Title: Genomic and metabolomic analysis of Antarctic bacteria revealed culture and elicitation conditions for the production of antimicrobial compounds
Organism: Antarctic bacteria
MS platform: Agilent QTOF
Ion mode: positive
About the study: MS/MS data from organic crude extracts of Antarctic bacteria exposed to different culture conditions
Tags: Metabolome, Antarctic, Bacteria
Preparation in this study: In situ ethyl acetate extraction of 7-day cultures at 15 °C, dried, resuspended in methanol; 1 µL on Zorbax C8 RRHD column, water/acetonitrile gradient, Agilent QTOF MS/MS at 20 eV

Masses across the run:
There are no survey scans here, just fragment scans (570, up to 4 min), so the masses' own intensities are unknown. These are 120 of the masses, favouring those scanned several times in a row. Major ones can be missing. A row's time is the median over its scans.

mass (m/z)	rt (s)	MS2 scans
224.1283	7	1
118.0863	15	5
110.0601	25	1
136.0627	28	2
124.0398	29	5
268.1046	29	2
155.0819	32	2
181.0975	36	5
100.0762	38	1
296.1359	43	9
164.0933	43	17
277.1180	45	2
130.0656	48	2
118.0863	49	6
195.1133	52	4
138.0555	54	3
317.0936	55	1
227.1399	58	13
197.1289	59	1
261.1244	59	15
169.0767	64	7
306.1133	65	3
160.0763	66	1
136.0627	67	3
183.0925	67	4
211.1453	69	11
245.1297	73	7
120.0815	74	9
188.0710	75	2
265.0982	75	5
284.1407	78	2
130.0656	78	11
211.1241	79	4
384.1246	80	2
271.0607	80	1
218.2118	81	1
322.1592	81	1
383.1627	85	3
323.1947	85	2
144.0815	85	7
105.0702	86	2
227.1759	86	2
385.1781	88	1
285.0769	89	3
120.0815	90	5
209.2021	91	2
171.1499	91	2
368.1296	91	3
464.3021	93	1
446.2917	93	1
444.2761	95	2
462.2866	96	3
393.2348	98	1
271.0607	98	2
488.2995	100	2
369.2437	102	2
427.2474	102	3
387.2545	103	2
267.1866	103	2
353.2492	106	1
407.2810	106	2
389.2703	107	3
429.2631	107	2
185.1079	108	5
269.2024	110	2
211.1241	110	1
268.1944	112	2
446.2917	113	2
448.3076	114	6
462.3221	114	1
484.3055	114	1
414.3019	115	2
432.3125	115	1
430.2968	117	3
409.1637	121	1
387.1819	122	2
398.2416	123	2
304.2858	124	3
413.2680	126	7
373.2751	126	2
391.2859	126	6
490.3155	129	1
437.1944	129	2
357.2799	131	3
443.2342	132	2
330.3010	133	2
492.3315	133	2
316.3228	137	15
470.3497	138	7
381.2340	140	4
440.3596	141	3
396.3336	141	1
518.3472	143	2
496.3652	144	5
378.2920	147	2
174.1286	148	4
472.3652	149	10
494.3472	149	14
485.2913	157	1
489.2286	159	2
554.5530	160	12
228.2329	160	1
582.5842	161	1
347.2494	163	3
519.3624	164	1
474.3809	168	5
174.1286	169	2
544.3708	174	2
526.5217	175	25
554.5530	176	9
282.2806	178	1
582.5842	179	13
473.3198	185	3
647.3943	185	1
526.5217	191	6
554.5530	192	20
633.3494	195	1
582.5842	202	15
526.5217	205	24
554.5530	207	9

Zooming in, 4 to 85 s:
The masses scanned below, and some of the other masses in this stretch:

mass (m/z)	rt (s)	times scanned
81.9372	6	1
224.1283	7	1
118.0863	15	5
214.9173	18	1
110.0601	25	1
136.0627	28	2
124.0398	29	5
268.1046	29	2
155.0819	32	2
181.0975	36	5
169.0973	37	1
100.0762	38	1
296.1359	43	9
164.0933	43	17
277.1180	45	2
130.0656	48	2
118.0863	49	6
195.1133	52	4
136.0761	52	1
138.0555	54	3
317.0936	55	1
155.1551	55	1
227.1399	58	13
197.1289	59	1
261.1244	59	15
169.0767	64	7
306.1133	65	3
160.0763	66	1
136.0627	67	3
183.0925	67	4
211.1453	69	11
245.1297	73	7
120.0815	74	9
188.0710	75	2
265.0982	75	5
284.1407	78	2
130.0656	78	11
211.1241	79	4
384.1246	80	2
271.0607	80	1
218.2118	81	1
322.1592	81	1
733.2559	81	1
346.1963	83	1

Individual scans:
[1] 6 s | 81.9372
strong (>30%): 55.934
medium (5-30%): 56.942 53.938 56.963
Likely inorganic or metal-containing ion.

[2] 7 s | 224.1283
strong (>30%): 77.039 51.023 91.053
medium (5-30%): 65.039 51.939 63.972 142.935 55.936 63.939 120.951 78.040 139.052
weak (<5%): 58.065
Ion formula probably C12H18NO3+. A better scan would help confirm this.
Peaks: 51.023 C4H3+ loss of C8H15NO3; 65.039 C5H5+ loss of C7H13NO3; 77.039 C6H5+ loss of C6H13NO3; 91.053 C7H7+ loss of C5H11NO3

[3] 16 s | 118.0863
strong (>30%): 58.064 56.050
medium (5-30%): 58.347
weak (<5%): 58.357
Composition C5H12NO2+; not identified further. A better scan would help confirm this.
Peaks: 56.050 C3H6N+ loss of C2H6O2; 58.064 C3H8N+ loss of C2H4O2

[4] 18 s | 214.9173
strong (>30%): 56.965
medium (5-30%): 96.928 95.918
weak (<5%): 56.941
Likely inorganic or metal-containing ion.

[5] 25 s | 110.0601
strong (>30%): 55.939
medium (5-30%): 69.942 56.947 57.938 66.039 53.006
Composition C6H8NO+; not identified further. A better scan would help confirm this. Much of the strong signal is not assigned to this ion.

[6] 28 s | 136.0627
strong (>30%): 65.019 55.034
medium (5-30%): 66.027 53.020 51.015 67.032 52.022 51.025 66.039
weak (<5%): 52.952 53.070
Ion formula probably C5H6N5+. A better scan would help confirm this. Much of the strong signal is not assigned to this ion.

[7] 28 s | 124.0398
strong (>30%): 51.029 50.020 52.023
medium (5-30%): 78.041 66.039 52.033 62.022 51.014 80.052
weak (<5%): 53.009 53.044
Composition C6H6NO2+; not identified further. Much of the strong signal is not assigned to this ion.

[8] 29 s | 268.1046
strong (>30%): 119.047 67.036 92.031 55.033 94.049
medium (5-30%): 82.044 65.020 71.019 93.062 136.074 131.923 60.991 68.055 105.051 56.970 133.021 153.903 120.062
Composition C10H14N5O4+; not identified further. A better scan would help confirm this. Much of the strong signal is not assigned to this ion.

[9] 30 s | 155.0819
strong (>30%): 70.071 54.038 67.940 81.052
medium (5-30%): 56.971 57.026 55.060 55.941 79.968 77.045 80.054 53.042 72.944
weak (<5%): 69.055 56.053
Ion formula probably C7H11N2O2+. A better scan would help confirm this. Much of the strong signal is not assigned to this ion.

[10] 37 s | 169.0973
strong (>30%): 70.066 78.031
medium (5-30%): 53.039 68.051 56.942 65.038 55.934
Ion formula probably C8H13N2O2+.
Peaks: 53.039 C4H5+ loss of C4H8N2O2; 65.038 C5H5+ loss of C3H8N2O2; 68.051 C4H6N+ loss of C4H7NO2; 70.066 C4H8N+ loss of C4H5NO2

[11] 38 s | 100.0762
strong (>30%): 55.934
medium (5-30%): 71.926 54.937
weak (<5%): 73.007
Composition C5H10NO+; not identified further. Much of the strong signal is not assigned to this ion.

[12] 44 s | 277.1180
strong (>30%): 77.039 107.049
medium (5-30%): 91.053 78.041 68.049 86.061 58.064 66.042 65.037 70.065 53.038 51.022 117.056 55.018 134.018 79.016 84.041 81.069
[M+H]+ of C14H16N2O4; a weak lead is cyclo(3-Hydroxy-Pro-Tyr), O=C1NC(Cc2ccc(O)cc2)C(=O)N2CC(O)CC12 or something close to it. Class: Carboxylic acids and derivatives.
Peaks: 51.022 C4H3+; 53.038 C4H5+; 55.018 C3H3O+; 58.064 C3H8N+; 65.037 C5H5+; 68.049 C4H6N+; 70.065 C4H8N+; 77.039 C6H5+; 81.069 C6H9+ loss of C8H8N2O4; 86.061 C4H8NO+ loss of C10H9NO3; 91.053 C7H7+ loss of C7H10N2O4; 107.049 C7H7O+ loss of C7H10N2O3; 117.056 C5H9O3+ loss of C9H8N2O

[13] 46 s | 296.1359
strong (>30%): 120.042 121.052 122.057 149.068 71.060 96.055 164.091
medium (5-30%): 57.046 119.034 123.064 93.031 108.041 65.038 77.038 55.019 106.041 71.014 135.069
Tentatively N6,N6-Dimethyladenosine, CN(C)c1ncnc2c1ncn2C1OC(CO)C(O)C1O (C12H17N5O4, [M+H]+).
Possible structures for C12H17N5O4 [M+H]+ (probability): N6,N6-Dimethyladenosine, CN(C)c1ncnc2c1ncn2C1OC(CO)C(O)C1O (0.56); CN(C)c1ncnc2ncn(C3OC(CO)C(O)C3O)c12 (0.03); N(6),2'-O-dimethyladenosine, CNc1ncnc2c1ncn2C1OC(CO)C(O)C1OC (0.03); not listed (0.38)
Peaks: 55.019 C3H3O+; 57.046 C2H5N2+; 65.038 C5H5+; 71.014 C3H3O2+; 71.060 C3H7N2+; 77.038 C6H5+; 96.055 C4H6N3+; 123.064 C4H11O4+ loss of C8H7N5

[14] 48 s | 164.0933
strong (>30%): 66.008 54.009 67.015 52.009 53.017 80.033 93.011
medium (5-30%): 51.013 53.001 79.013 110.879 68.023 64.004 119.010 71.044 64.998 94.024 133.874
Ion C7H10N5+, likely [M+H]+ of C7H9N5; structure open. Much of the strong signal is not assigned to this ion.

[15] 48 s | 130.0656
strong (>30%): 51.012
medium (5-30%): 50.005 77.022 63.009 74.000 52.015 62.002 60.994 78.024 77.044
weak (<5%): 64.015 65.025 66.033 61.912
Ion formula probably C9H8N+. Much of the strong signal is not assigned to this ion.

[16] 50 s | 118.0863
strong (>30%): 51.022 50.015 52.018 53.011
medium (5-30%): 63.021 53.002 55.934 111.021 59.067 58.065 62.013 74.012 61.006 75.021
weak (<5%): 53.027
Composition C5H12NO2+; not identified further. Class: Carboxylic acids and derivatives. A better scan would help confirm this.
Peaks: 51.022 C4H3+; 52.018 C3H2N+; 53.002 C3HO+; 58.065 C3H8N+ loss of C2H4O2

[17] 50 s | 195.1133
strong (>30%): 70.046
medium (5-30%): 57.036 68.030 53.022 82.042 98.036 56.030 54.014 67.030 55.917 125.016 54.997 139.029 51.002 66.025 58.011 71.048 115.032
Ion formula probably C10H15N2O2+. A better scan would help confirm this. Much of the strong signal is not assigned to this ion.

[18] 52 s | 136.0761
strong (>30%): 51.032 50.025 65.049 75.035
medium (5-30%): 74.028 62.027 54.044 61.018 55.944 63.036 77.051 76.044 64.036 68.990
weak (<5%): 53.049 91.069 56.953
Composition C8H10NO+; not identified further. A better scan would help confirm this. Much of the strong signal is not assigned to this ion.

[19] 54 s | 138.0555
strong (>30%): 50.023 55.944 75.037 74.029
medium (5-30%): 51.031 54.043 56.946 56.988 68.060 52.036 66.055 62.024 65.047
Composition C7H8NO2+; not identified further. Much of the strong signal is not assigned to this ion.

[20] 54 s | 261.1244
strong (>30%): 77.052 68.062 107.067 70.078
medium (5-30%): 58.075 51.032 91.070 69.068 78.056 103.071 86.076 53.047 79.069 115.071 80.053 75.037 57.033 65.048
Ion formula probably C14H17N2O3+. A better scan would help confirm this. Much of the strong signal is not assigned to this ion.

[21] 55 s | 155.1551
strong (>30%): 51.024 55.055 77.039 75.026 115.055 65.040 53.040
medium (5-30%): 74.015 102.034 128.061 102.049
Ion formula probably C9H19N2+. A better scan would help confirm this.
Peaks: 51.024 C4H3+; 55.055 C4H7+ loss of C5H12N2; 65.040 C5H5+; 77.039 C6H5+

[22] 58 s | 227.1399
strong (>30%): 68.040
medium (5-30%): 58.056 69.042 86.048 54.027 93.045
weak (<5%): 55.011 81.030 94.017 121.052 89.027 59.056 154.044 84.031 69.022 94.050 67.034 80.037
Ion formula probably C11H19N2O3+. Much of the strong signal is not assigned to this ion.

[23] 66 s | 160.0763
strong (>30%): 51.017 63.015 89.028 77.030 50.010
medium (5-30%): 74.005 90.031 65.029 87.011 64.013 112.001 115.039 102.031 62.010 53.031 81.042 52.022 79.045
Ion formula probably C10H10NO+. Much of the strong signal is not assigned to this ion.

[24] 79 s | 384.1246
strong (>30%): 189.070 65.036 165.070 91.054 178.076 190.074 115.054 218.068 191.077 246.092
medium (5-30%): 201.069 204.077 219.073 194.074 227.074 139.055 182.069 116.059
By mass alone: 91.054 C7H7+.

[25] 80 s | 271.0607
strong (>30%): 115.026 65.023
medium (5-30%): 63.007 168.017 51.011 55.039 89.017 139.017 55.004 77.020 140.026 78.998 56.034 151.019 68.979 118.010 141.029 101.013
Ion formula probably C15H11O5+. A better scan would help confirm this. Much of the strong signal is not assigned to this ion.

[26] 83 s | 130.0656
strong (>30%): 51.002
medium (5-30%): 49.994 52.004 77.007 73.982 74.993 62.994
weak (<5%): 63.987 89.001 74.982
Ion formula probably C9H8N+. Much of the strong signal is not assigned to this ion.

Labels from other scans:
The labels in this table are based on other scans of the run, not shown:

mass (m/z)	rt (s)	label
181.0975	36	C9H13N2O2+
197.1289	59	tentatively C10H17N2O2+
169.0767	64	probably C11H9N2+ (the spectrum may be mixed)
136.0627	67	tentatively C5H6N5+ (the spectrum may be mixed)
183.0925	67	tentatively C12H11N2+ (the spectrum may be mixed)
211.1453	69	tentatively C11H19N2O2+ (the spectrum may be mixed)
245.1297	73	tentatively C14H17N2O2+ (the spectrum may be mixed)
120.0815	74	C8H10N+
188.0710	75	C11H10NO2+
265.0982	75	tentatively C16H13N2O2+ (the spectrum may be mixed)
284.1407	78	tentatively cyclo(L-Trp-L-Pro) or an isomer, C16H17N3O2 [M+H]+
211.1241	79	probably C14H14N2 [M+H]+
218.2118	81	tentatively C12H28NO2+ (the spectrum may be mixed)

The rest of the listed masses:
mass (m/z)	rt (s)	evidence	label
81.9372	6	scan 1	probably an inorganic or metal-containing ion
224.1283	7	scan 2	tentatively C12H18NO3+
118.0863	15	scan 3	probably C5H12NO2+
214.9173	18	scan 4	probably an inorganic or metal-containing ion
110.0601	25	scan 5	probably C6H8NO+ (the spectrum may be mixed)
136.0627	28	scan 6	tentatively C5H6N5+ (the spectrum may be mixed)
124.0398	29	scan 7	probably C6H6NO2+ (the spectrum may be mixed)
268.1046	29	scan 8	probably C10H14N5O4+ (the spectrum may be mixed)
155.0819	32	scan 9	tentatively C7H11N2O2+ (the spectrum may be mixed)
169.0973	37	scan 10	tentatively C8H13N2O2+
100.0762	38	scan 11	probably C5H10NO+ (the spectrum may be mixed)
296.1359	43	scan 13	tentatively N6,N6-Dimethyladenosine, C12H17N5O4 [M+H]+
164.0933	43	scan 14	probably C7H9N5 [M+H]+ (the spectrum may be mixed)
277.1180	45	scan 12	tentatively cyclo(3-Hydroxy-Pro-Tyr) or an isomer, C14H16N2O4 [M+H]+
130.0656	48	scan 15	tentatively C9H8N+ (the spectrum may be mixed)
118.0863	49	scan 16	probably C5H12NO2+
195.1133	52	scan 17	tentatively C10H15N2O2+ (the spectrum may be mixed)
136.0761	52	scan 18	probably C8H10NO+ (the spectrum may be mixed)
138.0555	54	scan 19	probably C7H8NO2+ (the spectrum may be mixed)
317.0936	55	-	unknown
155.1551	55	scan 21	tentatively C9H19N2+
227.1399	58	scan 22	tentatively C11H19N2O3+ (the spectrum may be mixed)
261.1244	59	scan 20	tentatively C14H17N2O3+ (the spectrum may be mixed)
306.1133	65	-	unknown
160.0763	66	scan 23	tentatively C10H10NO+ (the spectrum may be mixed)
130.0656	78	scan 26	tentatively C9H8N+ (the spectrum may be mixed)
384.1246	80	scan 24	unknown
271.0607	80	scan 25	tentatively C15H11O5+ (the spectrum may be mixed)
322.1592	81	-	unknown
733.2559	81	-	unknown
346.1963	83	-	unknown